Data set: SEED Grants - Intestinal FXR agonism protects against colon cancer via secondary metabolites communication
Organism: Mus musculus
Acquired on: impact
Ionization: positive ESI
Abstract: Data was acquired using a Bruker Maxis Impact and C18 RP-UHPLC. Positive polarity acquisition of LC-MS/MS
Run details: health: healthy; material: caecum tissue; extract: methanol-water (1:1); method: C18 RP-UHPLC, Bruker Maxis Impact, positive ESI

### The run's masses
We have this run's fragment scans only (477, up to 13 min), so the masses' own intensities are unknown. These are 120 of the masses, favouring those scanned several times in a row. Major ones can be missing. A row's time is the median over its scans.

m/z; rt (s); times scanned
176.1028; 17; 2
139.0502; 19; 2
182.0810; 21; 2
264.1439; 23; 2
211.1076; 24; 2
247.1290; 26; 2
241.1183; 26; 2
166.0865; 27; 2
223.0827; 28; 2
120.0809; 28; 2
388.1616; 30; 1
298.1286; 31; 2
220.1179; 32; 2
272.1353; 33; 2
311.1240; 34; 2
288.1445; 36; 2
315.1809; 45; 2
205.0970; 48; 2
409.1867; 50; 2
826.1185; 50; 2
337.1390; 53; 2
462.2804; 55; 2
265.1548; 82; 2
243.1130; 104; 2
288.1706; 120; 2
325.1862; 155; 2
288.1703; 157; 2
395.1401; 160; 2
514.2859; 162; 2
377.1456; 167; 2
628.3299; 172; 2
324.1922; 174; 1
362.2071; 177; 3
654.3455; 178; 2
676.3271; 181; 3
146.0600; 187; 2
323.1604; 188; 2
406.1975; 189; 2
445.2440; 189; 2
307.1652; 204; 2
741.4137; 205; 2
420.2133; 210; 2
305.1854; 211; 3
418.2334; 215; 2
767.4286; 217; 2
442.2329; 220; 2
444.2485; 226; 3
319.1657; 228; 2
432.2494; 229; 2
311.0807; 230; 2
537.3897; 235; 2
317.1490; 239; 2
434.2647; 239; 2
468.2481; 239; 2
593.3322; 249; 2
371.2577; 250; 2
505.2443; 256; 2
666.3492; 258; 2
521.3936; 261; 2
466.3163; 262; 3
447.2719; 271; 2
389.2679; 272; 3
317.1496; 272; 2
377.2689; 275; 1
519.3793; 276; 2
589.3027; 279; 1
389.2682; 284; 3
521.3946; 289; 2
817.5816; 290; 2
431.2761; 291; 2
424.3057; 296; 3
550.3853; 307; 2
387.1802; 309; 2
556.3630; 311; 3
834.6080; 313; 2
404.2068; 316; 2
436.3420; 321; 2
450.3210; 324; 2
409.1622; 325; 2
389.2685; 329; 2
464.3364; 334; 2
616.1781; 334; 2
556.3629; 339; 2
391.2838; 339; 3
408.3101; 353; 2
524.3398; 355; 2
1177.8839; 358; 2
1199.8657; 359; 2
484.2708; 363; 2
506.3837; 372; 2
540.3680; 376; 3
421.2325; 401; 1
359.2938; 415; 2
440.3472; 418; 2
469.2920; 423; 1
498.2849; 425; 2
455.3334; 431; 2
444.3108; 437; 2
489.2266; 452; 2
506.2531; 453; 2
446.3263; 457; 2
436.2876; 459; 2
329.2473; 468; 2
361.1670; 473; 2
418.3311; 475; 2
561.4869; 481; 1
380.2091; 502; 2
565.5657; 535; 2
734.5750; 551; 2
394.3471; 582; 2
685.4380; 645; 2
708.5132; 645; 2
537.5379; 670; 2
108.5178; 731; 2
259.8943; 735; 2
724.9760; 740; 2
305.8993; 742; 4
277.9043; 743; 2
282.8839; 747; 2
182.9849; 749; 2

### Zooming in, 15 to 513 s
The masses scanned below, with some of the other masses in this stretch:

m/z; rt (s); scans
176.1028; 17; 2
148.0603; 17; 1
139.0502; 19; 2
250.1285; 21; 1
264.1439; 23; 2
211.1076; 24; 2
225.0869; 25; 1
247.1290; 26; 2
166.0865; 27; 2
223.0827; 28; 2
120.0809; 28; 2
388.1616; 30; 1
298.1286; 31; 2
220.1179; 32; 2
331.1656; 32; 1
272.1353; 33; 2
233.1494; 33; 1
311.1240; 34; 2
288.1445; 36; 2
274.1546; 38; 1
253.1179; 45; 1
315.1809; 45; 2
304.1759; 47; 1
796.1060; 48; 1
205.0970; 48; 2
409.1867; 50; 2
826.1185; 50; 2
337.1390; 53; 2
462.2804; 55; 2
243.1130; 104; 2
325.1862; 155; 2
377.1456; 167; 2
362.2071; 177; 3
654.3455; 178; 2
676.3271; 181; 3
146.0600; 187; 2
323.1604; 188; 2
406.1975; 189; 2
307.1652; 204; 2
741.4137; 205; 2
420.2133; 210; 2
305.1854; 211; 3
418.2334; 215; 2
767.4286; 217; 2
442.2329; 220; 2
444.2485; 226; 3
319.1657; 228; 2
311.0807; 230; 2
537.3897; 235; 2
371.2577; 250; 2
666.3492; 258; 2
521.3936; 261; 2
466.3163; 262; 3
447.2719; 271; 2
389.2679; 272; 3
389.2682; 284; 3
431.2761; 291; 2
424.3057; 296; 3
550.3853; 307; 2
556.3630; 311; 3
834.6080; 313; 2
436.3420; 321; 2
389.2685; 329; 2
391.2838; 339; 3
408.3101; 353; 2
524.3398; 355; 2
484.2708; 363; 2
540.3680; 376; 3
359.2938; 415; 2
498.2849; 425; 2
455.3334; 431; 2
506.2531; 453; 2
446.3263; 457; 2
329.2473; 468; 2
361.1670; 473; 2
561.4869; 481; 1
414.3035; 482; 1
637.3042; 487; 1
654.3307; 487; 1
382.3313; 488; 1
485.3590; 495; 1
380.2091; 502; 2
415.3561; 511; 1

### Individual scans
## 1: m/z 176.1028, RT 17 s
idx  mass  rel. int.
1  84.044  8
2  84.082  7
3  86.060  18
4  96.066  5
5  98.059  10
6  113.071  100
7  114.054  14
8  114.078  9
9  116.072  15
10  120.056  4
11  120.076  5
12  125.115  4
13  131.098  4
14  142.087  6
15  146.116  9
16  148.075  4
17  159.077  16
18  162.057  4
Likely Citrulline, NC(=O)NCCCC(N)C(=O)O (C6H13N3O3, [M+H]+). Likely class: Carboxylic acids and derivatives.
Chance of each structure for C6H13N3O3 [M+H]+: 0.77 Citrulline, NC(=O)NCCCC(N)C(=O)O; 0.23 something else
Peak formulas, by exact mass: 159.077 = C6H11N2O3+; 120.076 = C3H10N3O2+; 114.054 = C5H8NO2+; 113.071 = C5H9N2O+; 86.060 = C4H8NO+; 84.044 = C4H6NO+

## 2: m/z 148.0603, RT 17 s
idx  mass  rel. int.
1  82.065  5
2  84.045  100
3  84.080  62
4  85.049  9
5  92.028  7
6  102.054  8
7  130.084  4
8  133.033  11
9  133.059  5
Ion formula C5H10NO4+; adduct and structure open. This scan alone may not settle the call.

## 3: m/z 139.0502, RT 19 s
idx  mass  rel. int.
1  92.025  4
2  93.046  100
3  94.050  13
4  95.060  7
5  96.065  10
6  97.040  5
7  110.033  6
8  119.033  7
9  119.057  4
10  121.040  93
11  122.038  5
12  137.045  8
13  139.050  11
Ion formula C6H7N2O2+; adduct and structure open. This scan alone may not settle the call.

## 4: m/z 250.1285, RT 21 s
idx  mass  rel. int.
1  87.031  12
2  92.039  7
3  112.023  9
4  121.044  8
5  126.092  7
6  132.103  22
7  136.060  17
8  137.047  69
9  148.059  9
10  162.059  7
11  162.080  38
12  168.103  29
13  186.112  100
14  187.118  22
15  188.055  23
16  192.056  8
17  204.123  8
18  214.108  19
Tentative composition C10H20NO6+.
Chance of each structure for C10H19NO6 [M+H]+: 0.41 CC(C)C(NCC(=O)C(O)C(O)CO)C(=O)O; 0.59 something else
Peak formulas, by exact mass: 214.108 = C10H16NO4+; 204.123 = C9H18NO4+; 188.055 = C7H10NO5+; 186.112 = C9H16NO3+; 168.103 = C9H14NO2+; 137.047 = C7H7NO2+•; 136.060 = C4H10NO4+; 132.103 = C6H14NO2+; 126.092 = C7H12NO+; 112.023 = CH6NO5+

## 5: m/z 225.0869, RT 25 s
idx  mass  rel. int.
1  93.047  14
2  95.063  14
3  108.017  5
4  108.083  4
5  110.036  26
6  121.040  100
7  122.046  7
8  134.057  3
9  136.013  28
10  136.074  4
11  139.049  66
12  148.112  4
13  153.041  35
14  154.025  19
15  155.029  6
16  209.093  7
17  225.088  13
C10H13N2O4+; most likely C10H12N2O4 as [M+H]+. No structure assigned. This scan alone may not settle the call.
Peak formulas, by exact mass: 225.088 = C10H13N2O4+ (precursor); 153.041 = C7H7NO3+•; 139.049 = C6H7N2O2+; 121.040 = C6H5N2O+; 110.036 = C6H6O2+•

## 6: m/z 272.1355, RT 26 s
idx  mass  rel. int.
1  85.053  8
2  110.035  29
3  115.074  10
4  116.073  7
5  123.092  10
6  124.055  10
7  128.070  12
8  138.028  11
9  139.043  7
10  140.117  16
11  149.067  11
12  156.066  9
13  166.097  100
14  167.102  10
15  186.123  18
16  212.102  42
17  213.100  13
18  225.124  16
Fragments with one fitting formula: 166.097 C8H12N3O+, 110.035 C4H4N3O+.

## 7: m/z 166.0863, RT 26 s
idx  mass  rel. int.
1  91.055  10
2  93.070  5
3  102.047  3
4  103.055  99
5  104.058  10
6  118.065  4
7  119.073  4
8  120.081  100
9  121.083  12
Tentatively Phenylalanine, NC(Cc1ccccc1)C(=O)O (C9H11NO2, [M+H]+).
Chance of each structure for C9H11NO2 [M+H]+: 0.67 Phenylalanine, NC(Cc1ccccc1)C(=O)O; 0.33 something else
Peak formulas, by exact mass: 120.081 = C8H10N+; 103.055 = C8H7+; 93.070 = C7H9+; 91.055 = C7H7+

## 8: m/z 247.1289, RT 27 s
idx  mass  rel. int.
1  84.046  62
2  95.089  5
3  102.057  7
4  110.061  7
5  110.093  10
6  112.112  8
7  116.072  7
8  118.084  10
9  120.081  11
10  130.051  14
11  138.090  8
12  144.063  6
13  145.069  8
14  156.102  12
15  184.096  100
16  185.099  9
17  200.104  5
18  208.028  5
C10H19N2O5+; most likely C10H18N2O5 as [M+H]+. No structure assigned. Likely class: Carboxylic acids and derivatives.
Chance of each structure for C10H18N2O5 [M+H]+: 0.40 gamma-glutamylvaline, CC(C)C(NC(=O)CCC(N)C(=O)O)C(=O)O; 0.04 2-amino-5-[[(1S)-1-carboxybutyl]amino]-5-oxopentanoic acid, CCCC(NC(=O)CCC(N)C(=O)O)C(=O)O; 0.56 something else
Peak formulas, by exact mass: 184.096 = C9H14NO3+; 156.102 = C8H14NO2+; 130.051 = C8H6N2+•; 120.081 = C8H10N+; 112.112 = C7H14N+; 110.061 = C6H8NO+

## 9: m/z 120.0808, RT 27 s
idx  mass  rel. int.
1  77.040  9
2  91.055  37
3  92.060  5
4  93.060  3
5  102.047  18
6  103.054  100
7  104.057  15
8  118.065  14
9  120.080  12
Ion formula C8H10N+; adduct and structure open. This scan alone may not settle the call.
Peak formulas, by exact mass: 120.080 = C8H10N+ (precursor); 103.054 = C8H7+; 102.047 = C8H6+•

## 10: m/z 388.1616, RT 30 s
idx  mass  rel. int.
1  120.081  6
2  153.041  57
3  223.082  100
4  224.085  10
Fragments with one fitting formula: 120.081 C8H10N+.

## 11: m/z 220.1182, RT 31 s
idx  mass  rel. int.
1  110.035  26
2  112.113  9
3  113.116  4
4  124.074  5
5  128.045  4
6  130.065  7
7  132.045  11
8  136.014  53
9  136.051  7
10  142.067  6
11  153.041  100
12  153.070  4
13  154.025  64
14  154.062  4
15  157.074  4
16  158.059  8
Tentative composition C9H18NO5+.

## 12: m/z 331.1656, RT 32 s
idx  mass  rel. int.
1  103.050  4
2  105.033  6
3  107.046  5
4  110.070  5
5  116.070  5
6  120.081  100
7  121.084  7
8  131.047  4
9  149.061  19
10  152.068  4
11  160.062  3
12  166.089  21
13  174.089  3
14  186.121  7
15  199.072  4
Appears at about the same time as scan 7, and together they fit one molecule, C9H11NO2, as [M+H]+ there and [2M+H]+ here. That would make the ion C18H23N2O4+.
Peak formulas, by exact mass: 149.061 = C9H9O2+; 120.081 = C8H10N+; 116.070 = C5H10NO2+; 107.046 = C2H7N2O3+; 105.033 = C7H5O+

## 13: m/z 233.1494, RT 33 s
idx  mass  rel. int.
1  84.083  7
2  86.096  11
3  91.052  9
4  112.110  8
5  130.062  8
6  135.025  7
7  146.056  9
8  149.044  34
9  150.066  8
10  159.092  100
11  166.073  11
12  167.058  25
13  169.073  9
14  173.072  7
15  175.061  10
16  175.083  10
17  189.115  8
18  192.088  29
Tentative composition C10H21N2O4+.

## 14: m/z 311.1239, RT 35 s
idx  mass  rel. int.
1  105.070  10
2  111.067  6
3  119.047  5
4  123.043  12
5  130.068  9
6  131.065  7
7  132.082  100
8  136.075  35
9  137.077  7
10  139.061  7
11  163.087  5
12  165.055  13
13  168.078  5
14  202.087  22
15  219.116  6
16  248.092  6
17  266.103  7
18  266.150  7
Ion formula C14H19N2O6+; adduct and structure open. This scan alone may not settle the call.

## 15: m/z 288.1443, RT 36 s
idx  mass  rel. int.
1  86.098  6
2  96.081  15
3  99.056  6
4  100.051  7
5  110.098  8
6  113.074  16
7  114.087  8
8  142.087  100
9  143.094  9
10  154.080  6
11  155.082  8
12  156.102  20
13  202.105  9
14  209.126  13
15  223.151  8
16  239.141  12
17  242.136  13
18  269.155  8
Tentative composition C13H22NO6+.
Peak formulas, by exact mass: 156.102 = C8H14NO2+; 142.087 = C7H12NO2+; 96.081 = C6H10N+

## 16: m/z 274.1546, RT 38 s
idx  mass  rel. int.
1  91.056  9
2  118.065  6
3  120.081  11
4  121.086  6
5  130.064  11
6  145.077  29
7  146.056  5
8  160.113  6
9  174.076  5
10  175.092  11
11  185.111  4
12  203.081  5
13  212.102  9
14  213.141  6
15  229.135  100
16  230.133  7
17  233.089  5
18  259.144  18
Tentative composition C15H20N3O2+.

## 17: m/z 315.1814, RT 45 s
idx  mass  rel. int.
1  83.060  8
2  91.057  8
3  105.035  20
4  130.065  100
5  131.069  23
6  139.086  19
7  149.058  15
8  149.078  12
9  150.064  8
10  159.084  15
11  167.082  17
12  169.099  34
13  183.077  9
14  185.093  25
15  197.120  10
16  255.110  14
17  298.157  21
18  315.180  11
Tentative composition C17H23N4O2+.

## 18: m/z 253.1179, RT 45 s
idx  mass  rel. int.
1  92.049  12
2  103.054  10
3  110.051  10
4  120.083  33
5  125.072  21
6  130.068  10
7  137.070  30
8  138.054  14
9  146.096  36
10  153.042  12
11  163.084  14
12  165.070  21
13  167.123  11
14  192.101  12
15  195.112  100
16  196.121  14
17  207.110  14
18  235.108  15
C12H17N2O4+; most likely C12H16N2O4 as [M+H]+. No structure assigned.
Peak formulas, by exact mass: 235.108 = C12H15N2O3+; 196.121 = C10H16N2O2+•; 195.112 = C10H15N2O2+; 192.101 = C11H14NO2+; 153.042 = C7H7NO3+•; 146.096 = C10H12N+; 138.054 = C7H8NO2+; 137.070 = C7H9N2O+; 103.054 = C8H7+; 92.049 = C6H6N+

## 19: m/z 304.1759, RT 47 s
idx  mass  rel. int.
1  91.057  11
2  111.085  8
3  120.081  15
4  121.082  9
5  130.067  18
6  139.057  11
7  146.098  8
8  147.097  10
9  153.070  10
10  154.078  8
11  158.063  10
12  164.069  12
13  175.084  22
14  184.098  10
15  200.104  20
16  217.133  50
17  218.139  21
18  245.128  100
[M+H]+ of C15H21N5O2; a weak lead is N=C(N)NCCCC1NC(=O)C(Cc2ccccc2)NC1=O or something close to it. This scan alone may not settle the call.
Peak formulas, by exact mass: 245.128 = C14H17N2O2+; 217.133 = C13H17N2O+; 164.069 = C7H8N4O+•; 153.070 = C12H9+; 120.081 = C8H10N+

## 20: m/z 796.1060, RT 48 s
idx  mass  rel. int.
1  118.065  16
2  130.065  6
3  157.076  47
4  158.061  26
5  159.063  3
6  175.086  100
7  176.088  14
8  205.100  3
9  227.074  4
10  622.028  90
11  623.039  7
Fragments with one fitting formula: 157.076 C10H9N2+, 130.065 C9H8N+, 118.065 C8H8N+.

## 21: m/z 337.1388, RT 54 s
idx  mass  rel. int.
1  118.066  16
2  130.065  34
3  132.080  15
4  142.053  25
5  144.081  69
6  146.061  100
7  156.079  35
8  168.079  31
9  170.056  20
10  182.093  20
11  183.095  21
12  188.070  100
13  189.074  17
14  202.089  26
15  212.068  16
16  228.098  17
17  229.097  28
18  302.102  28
C16H21N2O6+; most likely C16H20N2O6 as [M+H]+. No structure assigned. This scan alone may not settle the call.
Peak formulas, by exact mass: 302.102 = C16H16NO5+; 229.097 = C13H13N2O2+; 212.068 = C10H12O5+•; 188.070 = C11H10NO2+; 168.079 = C9H12O3+•; 146.061 = C9H8NO+; 144.081 = C10H10N+; 142.053 = C9H6N2+•; 130.065 = C9H8N+; 118.066 = C8H8N+

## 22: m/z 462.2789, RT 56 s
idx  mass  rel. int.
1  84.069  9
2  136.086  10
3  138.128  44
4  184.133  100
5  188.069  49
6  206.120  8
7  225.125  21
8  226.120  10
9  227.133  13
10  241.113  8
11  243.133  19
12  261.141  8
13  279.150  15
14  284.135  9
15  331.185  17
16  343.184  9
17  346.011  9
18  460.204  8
Fragments with one fitting formula: 138.128 C9H16N+.

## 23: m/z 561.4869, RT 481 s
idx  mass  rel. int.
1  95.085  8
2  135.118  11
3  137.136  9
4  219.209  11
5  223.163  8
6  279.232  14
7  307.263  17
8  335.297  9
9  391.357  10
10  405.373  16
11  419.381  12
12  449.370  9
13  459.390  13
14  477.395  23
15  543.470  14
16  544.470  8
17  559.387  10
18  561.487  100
Ion formula C36H65O4+; adduct and structure open.

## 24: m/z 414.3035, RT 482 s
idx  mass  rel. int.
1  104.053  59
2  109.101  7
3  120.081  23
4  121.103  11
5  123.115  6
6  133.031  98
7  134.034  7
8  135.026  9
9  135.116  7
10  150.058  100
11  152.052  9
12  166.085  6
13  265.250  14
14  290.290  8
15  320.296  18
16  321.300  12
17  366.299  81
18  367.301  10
C23H44NO3S+; most likely C23H43NO3S as [M+H]+. No structure assigned.

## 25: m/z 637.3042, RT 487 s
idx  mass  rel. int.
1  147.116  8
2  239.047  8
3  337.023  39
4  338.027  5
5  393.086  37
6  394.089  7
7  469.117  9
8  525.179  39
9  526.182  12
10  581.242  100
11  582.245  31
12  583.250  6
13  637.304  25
Tentative composition C33H51O8P2+.
Chance of each structure for C33H50O8P2 [M+H]+: 0.47 CC(C)(C)c1ccc(OP2(=O)OCC3(CO2)COP(=O)(Oc2ccc(C(C)(C)C)cc2C(C)(C)C)OC3)c(C(C)(C)C)c1; 0.53 something else
Peak formulas, by exact mass: 637.304 = C33H51O8P2+ (precursor); 581.242 = C29H43O8P2+; 525.179 = C25H35O8P2+; 469.117 = C21H27O8P2+; 393.086 = C15H23O8P2+; 337.023 = C11H15O8P2+; 239.047 = C11H12O4P+; 147.116 = C11H15+

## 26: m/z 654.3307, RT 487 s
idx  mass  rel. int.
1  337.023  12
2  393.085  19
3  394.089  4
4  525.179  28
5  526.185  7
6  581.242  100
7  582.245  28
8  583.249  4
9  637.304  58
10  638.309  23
Tentative composition C33H54NO8P2+. The call may need more than this one scan.
Chance of each structure for C33H50O8P2 [M+NH4]+: 0.30 CC(C)(C)c1ccc(OP2(=O)OCC3(CO2)COP(=O)(Oc2ccc(C(C)(C)C)cc2C(C)(C)C)OC3)c(C(C)(C)C)c1; 0.70 something else
Peak formulas, by exact mass: 637.304 = C33H51O8P2+; 581.242 = C29H43O8P2+; 525.179 = C25H35O8P2+; 393.085 = C15H23O8P2+; 337.023 = C11H15O8P2+

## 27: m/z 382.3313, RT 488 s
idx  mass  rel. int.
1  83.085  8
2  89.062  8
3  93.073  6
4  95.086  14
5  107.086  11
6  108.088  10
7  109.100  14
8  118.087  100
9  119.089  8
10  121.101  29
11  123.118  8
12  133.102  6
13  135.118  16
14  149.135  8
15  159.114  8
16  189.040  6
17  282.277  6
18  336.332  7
C23H44NO3+; most likely C23H43NO3 as [M+H]+. No structure assigned. This scan alone may not settle the call.
Peak formulas, by exact mass: 121.101 = C9H13+; 118.087 = C5H12NO2+; 107.086 = C8H11+; 95.086 = C7H11+; 83.085 = C6H11+

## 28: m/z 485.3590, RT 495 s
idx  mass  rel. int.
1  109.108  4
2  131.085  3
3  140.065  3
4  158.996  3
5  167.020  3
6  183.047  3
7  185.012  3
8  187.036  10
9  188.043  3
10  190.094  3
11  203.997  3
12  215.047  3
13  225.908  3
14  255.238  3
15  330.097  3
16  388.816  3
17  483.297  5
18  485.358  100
Tentative composition C29H50NaO4+. This ion alone may not settle the call.

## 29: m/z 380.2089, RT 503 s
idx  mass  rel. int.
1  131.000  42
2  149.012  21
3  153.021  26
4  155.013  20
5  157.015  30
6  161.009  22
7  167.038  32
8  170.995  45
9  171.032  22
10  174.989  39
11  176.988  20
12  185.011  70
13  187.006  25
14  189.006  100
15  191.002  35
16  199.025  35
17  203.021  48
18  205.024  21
Reads as metal adduct ion.

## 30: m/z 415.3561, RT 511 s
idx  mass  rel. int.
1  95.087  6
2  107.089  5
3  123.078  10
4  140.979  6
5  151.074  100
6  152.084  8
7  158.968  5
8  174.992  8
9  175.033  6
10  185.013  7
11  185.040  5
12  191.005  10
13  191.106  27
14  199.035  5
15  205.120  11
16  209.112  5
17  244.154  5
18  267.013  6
Tentative composition C28H47O2+. This scan alone may not settle the call.

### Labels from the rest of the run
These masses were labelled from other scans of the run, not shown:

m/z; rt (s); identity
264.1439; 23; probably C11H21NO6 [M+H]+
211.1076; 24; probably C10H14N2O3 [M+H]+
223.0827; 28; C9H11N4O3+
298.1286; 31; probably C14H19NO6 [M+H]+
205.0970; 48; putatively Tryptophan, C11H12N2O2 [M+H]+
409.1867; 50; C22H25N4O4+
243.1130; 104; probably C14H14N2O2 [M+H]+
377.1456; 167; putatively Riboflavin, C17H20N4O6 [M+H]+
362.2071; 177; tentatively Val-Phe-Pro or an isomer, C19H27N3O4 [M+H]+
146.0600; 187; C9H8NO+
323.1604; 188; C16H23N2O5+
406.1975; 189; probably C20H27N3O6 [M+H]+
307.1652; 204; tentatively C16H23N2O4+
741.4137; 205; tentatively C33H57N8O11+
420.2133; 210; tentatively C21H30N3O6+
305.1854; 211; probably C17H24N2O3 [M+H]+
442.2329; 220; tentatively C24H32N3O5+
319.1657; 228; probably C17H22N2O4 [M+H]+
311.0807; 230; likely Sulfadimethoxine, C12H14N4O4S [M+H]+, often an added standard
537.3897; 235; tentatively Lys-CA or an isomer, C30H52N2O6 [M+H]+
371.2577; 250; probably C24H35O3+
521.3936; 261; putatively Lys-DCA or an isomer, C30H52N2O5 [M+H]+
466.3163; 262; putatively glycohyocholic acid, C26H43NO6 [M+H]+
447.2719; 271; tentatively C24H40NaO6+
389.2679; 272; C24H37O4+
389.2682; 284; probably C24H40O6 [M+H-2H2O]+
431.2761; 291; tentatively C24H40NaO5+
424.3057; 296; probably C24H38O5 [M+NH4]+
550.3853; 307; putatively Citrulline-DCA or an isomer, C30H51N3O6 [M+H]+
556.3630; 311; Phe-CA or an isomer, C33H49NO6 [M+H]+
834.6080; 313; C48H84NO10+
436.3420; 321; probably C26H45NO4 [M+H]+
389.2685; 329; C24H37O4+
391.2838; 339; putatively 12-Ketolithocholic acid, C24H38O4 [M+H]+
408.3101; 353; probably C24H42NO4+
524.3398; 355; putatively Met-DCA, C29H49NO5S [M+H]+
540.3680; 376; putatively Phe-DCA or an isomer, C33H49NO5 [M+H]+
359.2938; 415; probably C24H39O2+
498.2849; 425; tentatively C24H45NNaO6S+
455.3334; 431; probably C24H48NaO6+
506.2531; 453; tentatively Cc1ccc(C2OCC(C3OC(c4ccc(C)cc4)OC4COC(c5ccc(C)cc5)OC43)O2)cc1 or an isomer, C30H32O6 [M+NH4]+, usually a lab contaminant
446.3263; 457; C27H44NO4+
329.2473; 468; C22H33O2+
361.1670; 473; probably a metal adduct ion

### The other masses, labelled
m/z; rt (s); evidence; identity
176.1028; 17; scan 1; likely Citrulline, C6H13N3O3 [M+H]+
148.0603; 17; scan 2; probably C5H10NO4+
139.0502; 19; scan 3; probably C6H7N2O2+
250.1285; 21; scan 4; tentatively C10H20NO6+
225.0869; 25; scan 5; probably C10H12N2O4 [M+H]+
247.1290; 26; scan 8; probably C10H18N2O5 [M+H]+
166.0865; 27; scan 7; tentatively Phenylalanine, C9H11NO2 [M+H]+
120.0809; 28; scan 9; probably C8H10N+
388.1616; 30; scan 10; unlabelled
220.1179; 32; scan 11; tentatively C9H18NO5+
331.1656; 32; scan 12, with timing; probably [2M+H]+ of the molecule that gives 166.0865 (tentatively Phenylalanine)
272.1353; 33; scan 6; unlabelled
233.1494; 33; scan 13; tentatively C10H21N2O4+
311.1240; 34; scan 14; probably C14H19N2O6+
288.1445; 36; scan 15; tentatively C13H22NO6+
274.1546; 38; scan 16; tentatively C15H20N3O2+
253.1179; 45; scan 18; probably C12H16N2O4 [M+H]+
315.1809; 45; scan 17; tentatively C17H23N4O2+
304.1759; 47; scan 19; tentatively N=C(N)NCCCC1NC(=O)C(Cc2ccccc2)NC1=O or an isomer, C15H21N5O2 [M+H]+
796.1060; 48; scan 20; unlabelled
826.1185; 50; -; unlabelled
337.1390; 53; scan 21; probably C16H20N2O6 [M+H]+
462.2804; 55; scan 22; unlabelled
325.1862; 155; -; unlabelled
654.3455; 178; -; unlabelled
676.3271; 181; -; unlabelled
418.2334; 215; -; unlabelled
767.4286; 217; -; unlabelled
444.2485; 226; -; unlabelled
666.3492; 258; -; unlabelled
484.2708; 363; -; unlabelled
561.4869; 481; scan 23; probably C36H65O4+
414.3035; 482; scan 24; probably C23H43NO3S [M+H]+
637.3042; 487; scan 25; tentatively C33H51O8P2+
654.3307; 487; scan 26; tentatively C33H54NO8P2+
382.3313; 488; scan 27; probably C23H43NO3 [M+H]+
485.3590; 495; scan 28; tentatively C29H50NaO4+
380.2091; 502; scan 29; probably a metal adduct ion
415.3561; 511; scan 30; tentatively C28H47O2+

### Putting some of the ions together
- At 27 s, 2 masses probably come from one molecule, tentatively Phenylalanine (C9H11NO2): 166.0865 [M+H]+ and 331.1656 [2M+H]+.